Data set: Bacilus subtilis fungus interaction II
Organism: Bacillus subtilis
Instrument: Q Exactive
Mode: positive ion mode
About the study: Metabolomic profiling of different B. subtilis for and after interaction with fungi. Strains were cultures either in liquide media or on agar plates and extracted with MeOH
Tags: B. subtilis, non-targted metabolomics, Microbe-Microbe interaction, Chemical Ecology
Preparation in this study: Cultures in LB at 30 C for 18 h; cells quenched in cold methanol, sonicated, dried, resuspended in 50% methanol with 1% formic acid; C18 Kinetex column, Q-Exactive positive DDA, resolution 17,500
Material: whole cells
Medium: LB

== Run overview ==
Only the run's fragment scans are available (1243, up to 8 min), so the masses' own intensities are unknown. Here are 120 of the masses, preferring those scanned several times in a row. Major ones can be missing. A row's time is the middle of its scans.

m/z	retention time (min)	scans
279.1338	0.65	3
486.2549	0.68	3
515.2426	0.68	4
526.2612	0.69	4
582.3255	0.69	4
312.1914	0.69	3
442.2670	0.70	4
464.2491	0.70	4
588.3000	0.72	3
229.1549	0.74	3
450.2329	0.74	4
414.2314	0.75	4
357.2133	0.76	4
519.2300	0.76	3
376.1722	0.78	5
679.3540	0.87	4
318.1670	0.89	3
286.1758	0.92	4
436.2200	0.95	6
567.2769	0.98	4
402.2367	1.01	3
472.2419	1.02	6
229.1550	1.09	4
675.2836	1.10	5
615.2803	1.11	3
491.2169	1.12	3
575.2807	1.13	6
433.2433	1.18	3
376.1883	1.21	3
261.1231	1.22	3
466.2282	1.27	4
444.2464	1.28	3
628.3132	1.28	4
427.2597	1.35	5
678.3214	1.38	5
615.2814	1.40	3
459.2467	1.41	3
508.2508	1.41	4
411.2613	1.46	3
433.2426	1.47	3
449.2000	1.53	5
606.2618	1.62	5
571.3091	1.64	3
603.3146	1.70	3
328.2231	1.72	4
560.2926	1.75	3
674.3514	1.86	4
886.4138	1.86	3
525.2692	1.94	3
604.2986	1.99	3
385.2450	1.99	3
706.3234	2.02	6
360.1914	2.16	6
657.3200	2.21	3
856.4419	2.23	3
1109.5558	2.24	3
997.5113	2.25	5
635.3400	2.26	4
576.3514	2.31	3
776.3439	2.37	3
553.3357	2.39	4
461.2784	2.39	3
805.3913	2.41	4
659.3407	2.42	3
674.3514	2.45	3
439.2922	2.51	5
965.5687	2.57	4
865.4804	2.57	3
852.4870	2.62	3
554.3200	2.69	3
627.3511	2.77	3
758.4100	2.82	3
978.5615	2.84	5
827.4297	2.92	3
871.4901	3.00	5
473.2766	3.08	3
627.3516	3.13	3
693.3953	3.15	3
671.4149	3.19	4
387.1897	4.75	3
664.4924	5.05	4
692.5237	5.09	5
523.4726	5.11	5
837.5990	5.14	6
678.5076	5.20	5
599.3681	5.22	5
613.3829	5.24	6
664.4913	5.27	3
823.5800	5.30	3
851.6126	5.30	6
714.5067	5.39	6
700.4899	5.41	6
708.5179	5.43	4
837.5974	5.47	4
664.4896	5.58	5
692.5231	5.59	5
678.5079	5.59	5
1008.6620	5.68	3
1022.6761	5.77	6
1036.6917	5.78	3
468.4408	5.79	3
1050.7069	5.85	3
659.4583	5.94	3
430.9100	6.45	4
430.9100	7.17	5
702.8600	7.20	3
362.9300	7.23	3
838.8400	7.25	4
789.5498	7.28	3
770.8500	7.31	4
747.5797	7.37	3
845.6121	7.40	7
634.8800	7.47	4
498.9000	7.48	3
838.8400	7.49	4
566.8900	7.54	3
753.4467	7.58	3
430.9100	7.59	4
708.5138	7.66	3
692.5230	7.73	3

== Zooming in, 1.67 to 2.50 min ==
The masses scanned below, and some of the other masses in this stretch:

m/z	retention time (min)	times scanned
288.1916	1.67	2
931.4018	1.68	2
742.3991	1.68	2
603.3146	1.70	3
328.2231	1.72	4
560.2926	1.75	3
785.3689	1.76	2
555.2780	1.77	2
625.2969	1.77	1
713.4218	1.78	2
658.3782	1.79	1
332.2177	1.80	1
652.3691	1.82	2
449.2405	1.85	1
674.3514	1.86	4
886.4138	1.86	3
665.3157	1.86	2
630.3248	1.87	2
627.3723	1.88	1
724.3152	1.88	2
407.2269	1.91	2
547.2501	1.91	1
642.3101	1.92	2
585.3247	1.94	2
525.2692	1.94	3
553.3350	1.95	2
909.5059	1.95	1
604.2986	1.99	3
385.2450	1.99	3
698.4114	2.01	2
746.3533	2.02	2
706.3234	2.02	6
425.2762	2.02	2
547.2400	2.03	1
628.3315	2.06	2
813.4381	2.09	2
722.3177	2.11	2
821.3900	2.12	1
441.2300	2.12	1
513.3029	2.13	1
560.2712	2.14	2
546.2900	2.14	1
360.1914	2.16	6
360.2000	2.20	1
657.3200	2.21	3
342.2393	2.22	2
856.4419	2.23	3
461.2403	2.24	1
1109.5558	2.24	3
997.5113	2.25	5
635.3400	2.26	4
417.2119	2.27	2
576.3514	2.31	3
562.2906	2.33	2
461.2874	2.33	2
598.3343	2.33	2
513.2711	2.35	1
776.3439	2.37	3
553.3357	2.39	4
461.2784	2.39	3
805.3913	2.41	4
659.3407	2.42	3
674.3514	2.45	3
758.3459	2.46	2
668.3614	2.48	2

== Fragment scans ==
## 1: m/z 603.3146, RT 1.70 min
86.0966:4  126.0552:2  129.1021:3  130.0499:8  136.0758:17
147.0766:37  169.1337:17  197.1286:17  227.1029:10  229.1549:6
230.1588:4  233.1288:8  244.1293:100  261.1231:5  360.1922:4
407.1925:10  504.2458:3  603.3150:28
Likely CC(C)C(N)C(=O)N1CCCC1C(=O)NC(Cc1ccc(O)cc1)C(=O)N1CCCC1C(=O)NC(CCC(N)=O)C(=O)O or a close isomer (C29H42N6O8, [M+H]+).
Peak formulas, by exact mass:
- 130.0499 C5H8NO3+
- 136.0758 C8H10NO+
- 147.0766 C5H11N2O3+
- 169.1337 C9H17N2O+
- 197.1286 C10H17N2O2+
- 227.1029 C10H15N2O4+
- 229.1549 C11H21N2O3+
- 233.1288 C13H17N2O2+
- 244.1293 C10H18N3O4+
- 261.1231 C14H17N2O3+
- 407.1925 C19H27N4O6+ loss of C10H16N2O2
- 603.3150 C29H43N6O8+ (precursor)

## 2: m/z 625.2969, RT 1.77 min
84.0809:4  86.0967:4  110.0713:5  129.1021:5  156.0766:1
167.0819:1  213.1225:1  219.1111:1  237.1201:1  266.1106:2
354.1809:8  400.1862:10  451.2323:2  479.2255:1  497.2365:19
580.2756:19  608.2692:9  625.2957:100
Comes out with scan 1, and the two masses fit one molecule, C29H42N6O8, as [M+H]+ there and [M+Na]+ here. Tentatively CC(C)C(N)C(=O)N1CCCC1C(=O)NC(Cc1ccc(O)cc1)C(=O)N1CCCC1C(=O)NC(CCC(N)=O)C(=O)O or a related isomer (C29H42N6O8, [M+Na]+).
Peak formulas, by exact mass:
- 84.0809 C5H10N+
- 86.0967 C5H12N+
- 110.0713 C5H8N3+
- 129.1021 C6H13N2O+
- 156.0766 C6H10N3O2+
- 167.0819 C8H11N2O2+
- 219.1111 C10H16N2NaO2+
- 237.1201 C7H17N4O5+
- 354.1809 C20H24N3O3+
- 580.2756 C28H39N5NaO7+ loss of CH3NO
- 608.2692 C29H39N5NaO8+ loss of NH3
- 625.2957 C29H42N6NaO8+ (precursor)

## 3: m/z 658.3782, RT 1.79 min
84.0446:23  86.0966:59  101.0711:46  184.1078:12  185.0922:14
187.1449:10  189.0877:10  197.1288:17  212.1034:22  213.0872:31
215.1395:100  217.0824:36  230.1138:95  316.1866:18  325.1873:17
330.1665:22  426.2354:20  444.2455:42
Fragments with one fitting formula: 101.0711 C4H9N2O+, 86.0966 C5H12N+, 84.0446 C4H6NO+. Possible markers: 86.0966 (leucine or isoleucine immonium), 84.0446 (glutamate or glutamine fragment). No formula scored well. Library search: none.

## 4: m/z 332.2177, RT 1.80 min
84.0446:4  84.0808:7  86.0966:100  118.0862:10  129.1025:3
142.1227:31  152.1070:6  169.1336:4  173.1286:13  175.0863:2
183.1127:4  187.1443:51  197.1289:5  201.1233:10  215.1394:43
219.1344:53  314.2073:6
Tentatively Ile-Thr-Val, CCC(C)C(N)C(=O)NC(C(=O)NC(C(=O)O)C(C)C)C(C)O or a related isomer (C15H29N3O5, [M+H]+). Likely class: Polypeptides.
Peak formulas, by exact mass:
- 84.0808 C5H10N+
- 86.0966 C5H12N+
- 118.0862 C5H12NO2+
- 142.1227 C8H16NO+ loss of C7H14N2O4
- 152.1070 C9H14NO+ loss of C6H16N2O4
- 173.1286 C8H17N2O2+ loss of C7H13NO3
- 187.1443 C9H19N2O2+ loss of C6H11NO3
- 197.1289 C10H17N2O2+ loss of C5H13NO3
- 201.1233 C9H17N2O3+ loss of C6H13NO2
- 215.1394 C10H19N2O3+ loss of C5H11NO2
- 219.1344 C9H19N2O4+ loss of C6H11NO
- 314.2073 C15H28N3O4+ loss of H2O
Ranked candidates for C15H29N3O5 [M+H]+:
- Ile-Thr-Val, CCC(C)C(N)C(=O)NC(C(=O)NC(C(=O)O)C(C)C)C(C)O (0.41)
- Leu-Thr-Val, CC(C)CC(N)C(=O)NC(C(=O)NC(C(=O)O)C(C)C)C(C)O (0.07)
- other (0.52)

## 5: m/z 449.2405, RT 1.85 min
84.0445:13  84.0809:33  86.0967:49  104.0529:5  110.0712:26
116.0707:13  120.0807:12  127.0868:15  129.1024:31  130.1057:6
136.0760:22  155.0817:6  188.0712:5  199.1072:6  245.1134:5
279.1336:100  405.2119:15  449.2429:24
Tentative composition C22H33N4O6+.
Peak formulas, by exact mass:
- 84.0445 C4H6NO+
- 84.0809 C5H10N+
- 86.0967 C5H12N+
- 110.0712 C5H8N3+
- 116.0707 C5H10NO2+
- 120.0807 C8H10N+
- 127.0868 C6H11N2O+
- 129.1024 C6H13N2O+
- 136.0760 C8H10NO+
- 155.0817 C7H11N2O2+
- 188.0712 C11H10NO2+
- 199.1072 C9H15N2O3+
- 245.1134 C10H17N2O5+
- 279.1336 C14H19N2O4+ loss of C8H14N2O2
- 449.2429 C22H33N4O6+ (precursor)

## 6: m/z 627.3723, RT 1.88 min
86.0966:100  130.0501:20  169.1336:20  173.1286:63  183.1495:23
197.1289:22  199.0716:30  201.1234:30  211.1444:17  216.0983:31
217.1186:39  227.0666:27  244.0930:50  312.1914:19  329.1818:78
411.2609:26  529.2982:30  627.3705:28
Tentatively CCC(C)C(NC(=O)C1CCCN1C(=O)C(N)C(C)C)C(=O)NC(C(=O)N1CCCC1C(=O)NC(C(=O)O)C(C)O)C(C)O or a related isomer (C29H50N6O9, [M+H]+).
Peak formulas, by exact mass:
- 86.0966 C5H12N+
- 130.0501 C5H8NO3+
- 169.1336 C9H17N2O+
- 173.1286 C8H17N2O2+
- 183.1495 C10H19N2O+
- 197.1289 C10H17N2O2+
- 199.0716 C8H11N2O4+
- 201.1234 C9H17N2O3+
- 211.1444 C11H19N2O2+
- 216.0983 C8H14N3O4+
- 217.1186 C9H17N2O4+
- 227.0666 C9H11N2O5+
- 244.0930 C9H14N3O5+
- 312.1914 C15H26N3O4+
- 529.2982 C23H41N6O8+ loss of C6H10O
- 627.3705 C29H51N6O9+ (precursor)
Ranked candidates for C29H50N6O9 [M+H]+:
- CCC(C)C(NC(=O)C1CCCN1C(=O)C(N)C(C)C)C(=O)NC(C(=O)N1CCCC1C(=O)NC(C(=O)O)C(C)O)C(C)O (0.29)
- CC(C)CC(NC(=O)C1CCCN1C(=O)C(N)C(C)C)C(=O)NC(C(=O)N1CCCC1C(=O)NC(C(=O)O)C(C)O)C(C)O (in silico) (0.05)
- other (0.66)

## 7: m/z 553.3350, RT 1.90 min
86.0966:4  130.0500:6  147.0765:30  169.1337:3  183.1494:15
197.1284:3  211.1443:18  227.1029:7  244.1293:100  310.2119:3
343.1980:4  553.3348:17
Tentatively CC(C)CC(N)C(=O)N1CCCC1C(=O)NC(C(=O)N1CCCC1C(=O)NC(CCC(N)=O)C(=O)O)C(C)C or a related isomer (C26H44N6O7, [M+H]+).
Peak formulas, by exact mass:
- 86.0966 C5H12N+
- 130.0500 C5H8NO3+
- 147.0765 C5H11N2O3+
- 183.1494 C10H19N2O+
- 211.1443 C11H19N2O2+
- 227.1029 C10H15N2O4+
- 244.1293 C10H18N3O4+
- 343.1980 C15H27N4O5+
- 553.3348 C26H45N6O7+ (precursor)

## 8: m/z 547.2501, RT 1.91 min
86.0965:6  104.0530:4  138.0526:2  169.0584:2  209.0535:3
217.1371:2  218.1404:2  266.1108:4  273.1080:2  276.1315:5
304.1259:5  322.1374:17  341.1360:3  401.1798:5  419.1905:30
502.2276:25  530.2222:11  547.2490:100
Likely formula C23H36N6O8 ([M+Na]+, ion C23H36N6NaO8+).
Peak formulas, by exact mass:
- 86.0965 C5H12N+
- 138.0526 C5H9NNaO2+
- 169.0584 C5H10N2NaO3+
- 209.0535 C7H10N2NaO4+
- 218.1404 C11H16N5+
- 304.1259 C10H18N5O6+
- 502.2276 C22H33N5NaO7+ loss of CH3NO
- 530.2222 C23H33N5NaO8+ loss of NH3
- 547.2490 C23H36N6NaO8+ (precursor)

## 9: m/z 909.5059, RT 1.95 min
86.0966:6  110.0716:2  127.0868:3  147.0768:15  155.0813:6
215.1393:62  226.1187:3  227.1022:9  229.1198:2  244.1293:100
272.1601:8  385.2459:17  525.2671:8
Fragments with one fitting formula: 147.0768 C5H11N2O3+, 86.0966 C5H12N+. No formula scored well. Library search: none.

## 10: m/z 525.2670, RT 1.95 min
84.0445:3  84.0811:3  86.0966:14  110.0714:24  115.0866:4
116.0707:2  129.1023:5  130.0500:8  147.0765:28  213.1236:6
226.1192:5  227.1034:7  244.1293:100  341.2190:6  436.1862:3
Comes out with scan 8, and together they fit one molecule, C23H36N6O8, as [M+Na]+ there and [M+H]+ here. That would make the ion C23H37N6O8+.
Peak formulas, by exact mass:
- 86.0966 C5H12N+
- 110.0714 C5H8N3+
- 115.0866 C5H11N2O+
- 129.1023 C6H13N2O+
- 130.0500 C5H8NO3+
- 147.0765 C5H11N2O3+
- 213.1236 C10H17N2O3+
- 226.1192 C10H16N3O3+
- 244.1293 C10H18N3O4+
- 341.2190 C16H29N4O4+ loss of C7H8N2O4
Ranked candidates for C23H36N6O8 [M+H]+:
- CC(C)CC(NC(=O)CNC(=O)C1CCC(=O)N1)C(=O)N1CCCC1C(=O)NC(CCC(N)=O)C(=O)O (in silico) (0.06)
- CCC(C)C(NC(=O)CNC(=O)C1CCC(=O)N1)C(=O)N1CCCC1C(=O)NC(CCC(N)=O)C(=O)O (in silico) (0.04)
- other (0.90)

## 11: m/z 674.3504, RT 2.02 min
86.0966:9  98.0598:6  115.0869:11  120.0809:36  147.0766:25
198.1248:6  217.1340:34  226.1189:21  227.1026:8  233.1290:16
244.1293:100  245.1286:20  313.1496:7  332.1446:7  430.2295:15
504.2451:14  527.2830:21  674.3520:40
Tentatively CC(N)C(=O)NC(C(=O)N1CCCC1C(=O)NC(Cc1ccc(O)cc1)C(=O)N1CCCC1C(=O)NC(CCC(N)=O)C(=O)O)C(C)C or a related isomer (C32H47N7O9, [M+H]+).
Peak formulas, by exact mass:
- 86.0966 C5H12N+
- 98.0598 C5H8NO+
- 115.0869 C5H11N2O+
- 120.0809 C8H10N+
- 147.0766 C5H11N2O3+
- 198.1248 C9H16N3O2+
- 217.1340 C13H17N2O+
- 226.1189 C10H16N3O3+
- 227.1026 C10H15N2O4+
- 233.1290 C13H17N2O2+
- 244.1293 C10H18N3O4+
- 245.1286 C14H17N2O2+
- 313.1496 C12H25O9+
- 430.2295 C18H32N5O7+
- 504.2451 C24H34N5O7+ loss of C8H14N2O2
- 527.2830 C23H39N6O8+ loss of C9H9NO
- 674.3520 C32H48N7O9+ (precursor)

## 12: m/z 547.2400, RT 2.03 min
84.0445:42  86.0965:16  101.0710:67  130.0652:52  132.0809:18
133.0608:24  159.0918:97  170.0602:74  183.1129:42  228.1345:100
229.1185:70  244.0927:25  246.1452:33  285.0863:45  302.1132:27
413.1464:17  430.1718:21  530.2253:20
Fragments with one fitting formula: 159.0918 C10H11N2+, 132.0809 C9H10N+, 130.0652 C9H8N+, 101.0710 C4H9N2O+, 86.0965 C5H12N+, 84.0445 C4H6NO+. Possible markers: 159.0918 (tryptophan immonium), 130.0652 (indole methylene), 86.0965 (leucine or isoleucine immonium). Candidate ion formulas, none certain: C26H35N4O9+, score 0.11. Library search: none.

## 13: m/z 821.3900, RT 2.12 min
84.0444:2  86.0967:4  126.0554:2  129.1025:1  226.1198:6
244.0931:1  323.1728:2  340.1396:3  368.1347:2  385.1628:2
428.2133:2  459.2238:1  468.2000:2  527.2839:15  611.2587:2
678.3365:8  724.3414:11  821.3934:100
Fragments with one fitting formula: 129.1025 C6H13N2O+, 126.0554 C6H8NO2+, 86.0967 C5H12N+, 84.0444 C4H6NO+. Possible markers: 86.0967 (leucine or isoleucine immonium). No formula scored well. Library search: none.

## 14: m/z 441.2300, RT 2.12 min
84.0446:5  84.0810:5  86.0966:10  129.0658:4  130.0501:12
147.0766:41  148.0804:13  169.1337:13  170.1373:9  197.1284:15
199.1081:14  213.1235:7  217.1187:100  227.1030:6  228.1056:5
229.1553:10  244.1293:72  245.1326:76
Fragments with one fitting formula: 169.1337 C9H17N2O+, 147.0766 C5H11N2O3+, 130.0501 C5H8NO3+, 86.0966 C5H12N+, 84.0446 C4H6NO+. No formula scored well. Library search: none.

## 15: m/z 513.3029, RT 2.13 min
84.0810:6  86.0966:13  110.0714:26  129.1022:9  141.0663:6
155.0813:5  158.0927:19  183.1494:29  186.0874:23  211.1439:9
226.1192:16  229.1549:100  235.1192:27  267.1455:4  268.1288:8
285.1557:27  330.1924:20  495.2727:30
Likely formula C23H40N6O7 ([M+H]+, ion C23H41N6O7+). Another ion of the same compound would help confirm this.
Peak formulas, by exact mass:
- 84.0810 C5H10N+
- 86.0966 C5H12N+
- 110.0714 C5H8N3+
- 129.1022 C6H13N2O+
- 141.0663 C6H9N2O2+
- 155.0813 C7H11N2O2+
- 158.0927 C6H12N3O2+
- 183.1494 C10H19N2O+
- 186.0874 C7H12N3O3+
- 211.1439 C11H19N2O2+
- 226.1192 C10H16N3O3+
- 229.1549 C11H21N2O3+
- 235.1192 C11H15N4O2+
- 267.1455 C12H19N4O3+
- 268.1288 C12H18N3O4+
- 285.1557 C12H21N4O4+
- 330.1924 C16H28NO6+ loss of C7H13N5O

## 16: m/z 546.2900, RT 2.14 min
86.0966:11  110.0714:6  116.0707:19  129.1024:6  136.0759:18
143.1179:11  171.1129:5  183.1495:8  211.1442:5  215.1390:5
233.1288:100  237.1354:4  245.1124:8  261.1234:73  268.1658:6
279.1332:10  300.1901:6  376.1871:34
Tentatively CC(N)C(=O)NC(C(=O)N1CCCC1C(=O)NC(Cc1ccc(O)cc1)C(=O)N1CCCC1C(=O)O)C(C)C or a related isomer (C27H39N5O7, [M+H]+).
Peak formulas, by exact mass:
- 86.0966 C5H12N+
- 110.0714 C5H8N3+
- 116.0707 C5H10NO2+
- 129.1024 C6H13N2O+
- 136.0759 C8H10NO+
- 143.1179 C7H15N2O+
- 171.1129 C8H15N2O2+
- 183.1495 C10H19N2O+
- 211.1442 C11H19N2O2+
- 215.1390 C10H19N2O3+
- 233.1288 C13H17N2O2+
- 261.1234 C14H17N2O3+
- 268.1658 C13H22N3O3+
- 376.1871 C19H26N3O5+ loss of C8H14N2O2

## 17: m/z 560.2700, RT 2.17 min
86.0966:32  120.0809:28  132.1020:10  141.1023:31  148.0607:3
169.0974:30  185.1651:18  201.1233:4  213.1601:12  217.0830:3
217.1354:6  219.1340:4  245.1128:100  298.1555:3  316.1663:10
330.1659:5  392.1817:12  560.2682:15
Likely CC(N)C(=O)N1CCCC1C(=O)NC(Cc1ccccc1)C(=O)N1CCCC1C(=O)NC(CCC(=O)O)C(=O)O or a close isomer (C27H37N5O8, [M+H]+).
Peak formulas, by exact mass:
- 86.0966 C5H12N+
- 120.0809 C8H10N+
- 132.1020 C6H14NO2+
- 141.1023 C7H13N2O+
- 169.0974 C8H13N2O2+
- 185.1651 C10H21N2O+
- 213.1601 C11H21N2O2+
- 245.1128 C10H17N2O5+
- 316.1663 C17H22N3O3+
- 330.1659 C14H24N3O6+
- 392.1817 C19H26N3O6+ loss of C8H12N2O2
- 560.2682 C27H38N5O8+ (precursor)

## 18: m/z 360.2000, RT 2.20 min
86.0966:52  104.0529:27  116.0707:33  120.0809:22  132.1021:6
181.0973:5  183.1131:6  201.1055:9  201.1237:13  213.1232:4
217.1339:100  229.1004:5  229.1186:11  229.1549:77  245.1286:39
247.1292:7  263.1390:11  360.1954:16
Fragments with one fitting formula: 132.1021 C6H14NO2+, 120.0809 C8H10N+, 116.0707 C5H10NO2+, 86.0966 C5H12N+. Possible markers: 120.0809 (phenylalanine immonium), 86.0966 (leucine or isoleucine immonium). No formula scored well. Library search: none.

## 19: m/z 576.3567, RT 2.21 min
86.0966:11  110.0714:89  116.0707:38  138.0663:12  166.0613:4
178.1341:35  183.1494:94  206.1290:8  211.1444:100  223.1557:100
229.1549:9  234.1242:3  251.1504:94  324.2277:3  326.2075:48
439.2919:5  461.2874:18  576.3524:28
Fragments with one fitting formula: 138.0663 C6H8N3O+, 116.0707 C5H10NO2+, 110.0714 C5H8N3+, 86.0966 C5H12N+. Possible markers: 110.0714 (histidine immonium). No formula scored well. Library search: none.

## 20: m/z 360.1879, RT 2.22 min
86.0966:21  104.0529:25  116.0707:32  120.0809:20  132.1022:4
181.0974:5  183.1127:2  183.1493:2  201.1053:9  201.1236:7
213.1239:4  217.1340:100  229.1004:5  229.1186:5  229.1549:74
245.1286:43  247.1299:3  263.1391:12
Fragments with one fitting formula: 120.0809 C8H10N+, 116.0707 C5H10NO2+, 86.0966 C5H12N+. Possible markers: 120.0809 (phenylalanine immonium), 86.0966 (leucine or isoleucine immonium). No formula scored well. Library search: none.

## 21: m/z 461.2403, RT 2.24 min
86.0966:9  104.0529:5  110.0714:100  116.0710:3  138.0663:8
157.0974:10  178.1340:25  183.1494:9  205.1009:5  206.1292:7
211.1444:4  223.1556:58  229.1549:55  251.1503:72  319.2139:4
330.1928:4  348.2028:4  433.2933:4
Fragments with one fitting formula: 157.0974 C7H13N2O2+, 138.0663 C6H8N3O+, 110.0714 C5H8N3+, 86.0966 C5H12N+. Possible markers: 110.0714 (histidine immonium). Candidate ion formulas, none certain: C23H33N4O6+, score 0.49. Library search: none.

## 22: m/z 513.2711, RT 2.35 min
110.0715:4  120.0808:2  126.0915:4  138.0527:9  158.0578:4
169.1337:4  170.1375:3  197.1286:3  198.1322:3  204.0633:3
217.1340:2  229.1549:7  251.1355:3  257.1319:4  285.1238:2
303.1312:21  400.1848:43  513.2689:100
Likely formula C25H38N4O6 ([M+Na]+, ion C25H38N4NaO6+). Likely class: Carboxylic acids and derivatives.
Peak formulas, by exact mass:
- 110.0715 C5H8N3+
- 120.0808 C8H10N+
- 126.0915 C7H12NO+
- 138.0527 C5H9NNaO2+
- 158.0578 C8H9NNaO+
- 169.1337 C9H17N2O+
- 197.1286 C10H17N2O2+
- 204.0633 C9H11NNaO3+
- 217.1340 C13H17N2O+
- 229.1549 C11H21N2O3+
- 251.1355 C8H19N4O5+
- 257.1319 C20H17+
- 285.1238 C16H17N2O3+
- 400.1848 C19H27N3NaO5+ loss of C6H11NO
- 513.2689 C25H38N4NaO6+ (precursor)
Ranked candidates for C25H38N4O6 [M+Na]+:
- tyrosyl-l-valyl-l-prolyl-l-leucine, CC(C)CC(NC(=O)C1CCCN1C(=O)C(NC(=O)C(N)Cc1ccc(O)cc1)C(C)C)C(=O)O (0.20)
- CCC(C)C(NC(=O)C1CCCN1C(=O)C(NC(=O)C(N)Cc1ccc(O)cc1)C(C)C)C(=O)O (in silico) (0.03)
- other (0.77)

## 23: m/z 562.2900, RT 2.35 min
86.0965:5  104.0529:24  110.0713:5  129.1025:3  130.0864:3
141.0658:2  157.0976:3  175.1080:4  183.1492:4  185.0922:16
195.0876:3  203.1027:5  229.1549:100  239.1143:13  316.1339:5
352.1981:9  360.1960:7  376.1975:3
Tentative composition C24H44N5O8S+.
Peak formulas, by exact mass:
- 86.0965 C5H12N+
- 104.0529 C4H10NS+
- 110.0713 C5H8N3+
- 183.1492 C10H19N2O+
- 185.0922 C8H13N2O3+
- 203.1027 C8H15N2O4+
- 229.1549 C11H21N2O3+
- 239.1143 C10H15N4O3+
- 316.1339 C13H22N3O4S+
- 360.1960 C16H30N3O4S+

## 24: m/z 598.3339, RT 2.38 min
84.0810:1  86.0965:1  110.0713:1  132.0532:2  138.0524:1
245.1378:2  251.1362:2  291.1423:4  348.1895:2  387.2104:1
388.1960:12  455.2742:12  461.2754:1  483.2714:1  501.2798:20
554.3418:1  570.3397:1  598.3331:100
Likely formula C28H45N7O6 ([M+Na]+, ion C28H45N7NaO6+).
Peak formulas, by exact mass:
- 84.0810 C5H10N+
- 86.0965 C5H12N+
- 110.0713 C5H8N3+
- 132.0532 C5H7N3Na+
- 388.1960 C17H27N5NaO4+
- 455.2742 C22H36N6NaO3+ loss of C6H9NO3
- 501.2798 C23H38N6NaO5+ loss of C5H7NO
- 554.3418 C27H45N7NaO4+ loss of CO2
- 570.3397 C27H45N7NaO5+ loss of CO
- 598.3331 C28H45N7NaO6+ (precursor)

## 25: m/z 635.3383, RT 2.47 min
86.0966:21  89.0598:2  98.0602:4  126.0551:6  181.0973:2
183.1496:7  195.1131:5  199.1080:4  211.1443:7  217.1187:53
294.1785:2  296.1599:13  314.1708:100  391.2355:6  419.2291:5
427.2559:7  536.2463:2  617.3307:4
Likely formula C30H46N6O9 ([M+H]+, ion C30H47N6O9+).
Peak formulas, by exact mass:
- 86.0966 C5H12N+
- 126.0551 C6H8NO2+
- 183.1496 C10H19N2O+
- 195.1131 C10H15N2O2+
- 199.1080 C9H15N2O3+
- 211.1443 C11H19N2O2+
- 217.1187 C9H17N2O4+
- 314.1708 C14H24N3O5+
- 391.2355 C20H31N4O4+
- 427.2559 C20H35N4O6+
Ranked candidates for C30H46N6O9 [M+H]+:
- CC(C)CC(NC(=O)C1CCCN1C(=O)C1CCC(=O)N1)C(=O)N1CCCC1C(=O)N1CCCC1C(=O)NC(C(=O)O)C(C)O (in silico) (0.13)
- CCC(C)C(NC(=O)C1CCCN1C(=O)C1CCC(=O)N1)C(=O)N1CCCC1C(=O)N1CCCC1C(=O)NC(C(=O)O)C(C)O (in silico) (0.03)
- other (0.84)

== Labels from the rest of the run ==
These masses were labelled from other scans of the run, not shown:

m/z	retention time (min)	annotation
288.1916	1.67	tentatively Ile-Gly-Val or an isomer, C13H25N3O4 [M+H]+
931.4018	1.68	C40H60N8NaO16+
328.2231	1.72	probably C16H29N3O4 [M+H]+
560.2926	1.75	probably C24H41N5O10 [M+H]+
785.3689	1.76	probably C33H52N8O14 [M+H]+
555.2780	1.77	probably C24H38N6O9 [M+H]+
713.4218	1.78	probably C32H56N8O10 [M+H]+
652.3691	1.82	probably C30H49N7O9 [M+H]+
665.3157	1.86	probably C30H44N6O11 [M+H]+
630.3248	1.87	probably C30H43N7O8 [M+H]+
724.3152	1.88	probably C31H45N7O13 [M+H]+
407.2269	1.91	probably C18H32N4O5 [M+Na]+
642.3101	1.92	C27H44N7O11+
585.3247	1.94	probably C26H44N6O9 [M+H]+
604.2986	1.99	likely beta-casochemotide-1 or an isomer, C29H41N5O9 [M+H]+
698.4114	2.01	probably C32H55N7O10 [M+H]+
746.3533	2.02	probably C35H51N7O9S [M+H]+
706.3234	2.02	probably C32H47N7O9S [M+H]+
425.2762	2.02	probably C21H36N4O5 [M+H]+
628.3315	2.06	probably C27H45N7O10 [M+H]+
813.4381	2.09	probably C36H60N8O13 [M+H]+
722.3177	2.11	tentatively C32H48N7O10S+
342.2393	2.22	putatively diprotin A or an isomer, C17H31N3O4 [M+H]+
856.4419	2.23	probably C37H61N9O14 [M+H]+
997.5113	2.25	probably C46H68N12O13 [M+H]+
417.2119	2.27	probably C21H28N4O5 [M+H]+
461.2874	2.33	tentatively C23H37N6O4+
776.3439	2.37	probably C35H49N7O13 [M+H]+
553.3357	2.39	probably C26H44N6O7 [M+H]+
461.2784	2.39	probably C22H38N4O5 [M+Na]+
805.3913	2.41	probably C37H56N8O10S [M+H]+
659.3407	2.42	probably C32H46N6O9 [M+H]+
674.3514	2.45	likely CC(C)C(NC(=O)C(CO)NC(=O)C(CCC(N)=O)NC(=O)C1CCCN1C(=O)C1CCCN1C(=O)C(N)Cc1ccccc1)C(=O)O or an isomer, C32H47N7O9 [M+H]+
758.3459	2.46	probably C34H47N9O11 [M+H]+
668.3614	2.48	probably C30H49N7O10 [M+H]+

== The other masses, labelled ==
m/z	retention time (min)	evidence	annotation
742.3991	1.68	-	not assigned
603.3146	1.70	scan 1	likely CC(C)C(N)C(=O)N1CCCC1C(=O)NC(Cc1ccc(O)cc1)C(=O)N1CCCC1C(=O)NC(CCC(N)=O)C(=O)O or an isomer, C29H42N6O8 [M+H]+
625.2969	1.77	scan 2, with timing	probably [M+Na]+ of the molecule that gives 603.3146 (C29H42N6O8)
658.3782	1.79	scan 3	not assigned
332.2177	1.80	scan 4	tentatively Ile-Thr-Val or an isomer, C15H29N3O5 [M+H]+
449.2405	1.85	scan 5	tentatively C22H33N4O6+
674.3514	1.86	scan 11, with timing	tentatively CC(N)C(=O)NC(C(=O)N1CCCC1C(=O)NC(Cc1ccc(O)cc1)C(=O)N1CCCC1C(=O)NC(CCC(N)=O)C(=O)O)C(C)C or an isomer, C32H47N7O9 [M+H]+, though it may just be [M+Na]+ of the molecule that gives 652.3691 (C30H49N7O9)
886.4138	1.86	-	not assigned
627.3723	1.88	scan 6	tentatively CCC(C)C(NC(=O)C1CCCN1C(=O)C(N)C(C)C)C(=O)NC(C(=O)N1CCCC1C(=O)NC(C(=O)O)C(C)O)C(C)O or an isomer, C29H50N6O9 [M+H]+
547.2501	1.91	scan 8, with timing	probably [M+Na]+ of the molecule that gives 525.2692 (C23H36N6O8)
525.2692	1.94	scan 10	probably C23H36N6O8 [M+H]+
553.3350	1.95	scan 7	tentatively CC(C)CC(N)C(=O)N1CCCC1C(=O)NC(C(=O)N1CCCC1C(=O)NC(CCC(N)=O)C(=O)O)C(C)C or an isomer, C26H44N6O7 [M+H]+
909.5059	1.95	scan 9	not assigned
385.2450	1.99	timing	probably [M+H]+ of the molecule that gives 407.2269 (C18H32N4O5)
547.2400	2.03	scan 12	not assigned
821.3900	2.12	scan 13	not assigned
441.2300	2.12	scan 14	not assigned
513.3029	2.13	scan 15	probably C23H40N6O7 [M+H]+
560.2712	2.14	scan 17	likely CC(N)C(=O)N1CCCC1C(=O)NC(Cc1ccccc1)C(=O)N1CCCC1C(=O)NC(CCC(=O)O)C(=O)O or an isomer, C27H37N5O8 [M+H]+
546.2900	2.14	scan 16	tentatively CC(N)C(=O)NC(C(=O)N1CCCC1C(=O)NC(Cc1ccc(O)cc1)C(=O)N1CCCC1C(=O)O)C(C)C or an isomer, C27H39N5O7 [M+H]+
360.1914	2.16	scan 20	not assigned
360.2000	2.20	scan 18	not assigned
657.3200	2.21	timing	probably [M+Na]+ of the molecule that gives 635.3400 (C30H46N6O9)
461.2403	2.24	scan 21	not assigned
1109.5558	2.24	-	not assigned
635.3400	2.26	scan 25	probably C30H46N6O9 [M+H]+
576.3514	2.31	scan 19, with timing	probably [M+H]+ of the molecule that gives 598.3343 (C28H45N7O6)
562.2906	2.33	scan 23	tentatively C24H44N5O8S+
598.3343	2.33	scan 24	probably C28H45N7O6 [M+Na]+
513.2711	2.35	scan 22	probably C25H38N4O6 [M+Na]+

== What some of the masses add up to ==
- At 1.70 min, 2 masses probably come from one molecule, likely CC(C)C(N)C(=O)N1CCCC1C(=O)NC(Cc1ccc(O)cc1)C(=O)N1CCCC1C(=O)NC(CCC(N)=O)C(=O)O or an isomer (C29H42N6O8): 603.3146 [M+H]+ and 625.2969 [M+Na]+.
- At 1.91 min, 2 masses probably come from one molecule, C18H32N4O5: 407.2269 [M+Na]+ and 385.2450 [M+H]+.
- At 1.94 min, 2 masses probably come from one molecule, C23H36N6O8: 525.2692 [M+H]+ and 547.2501 [M+Na]+.
- At 2.26 min, 2 masses probably come from one molecule, C30H46N6O9: 635.3400 [M+H]+ and 657.3200 [M+Na]+.
- At 2.33 min, 2 masses probably come from one molecule, C28H45N7O6: 598.3343 [M+Na]+ and 576.3514 [M+H]+.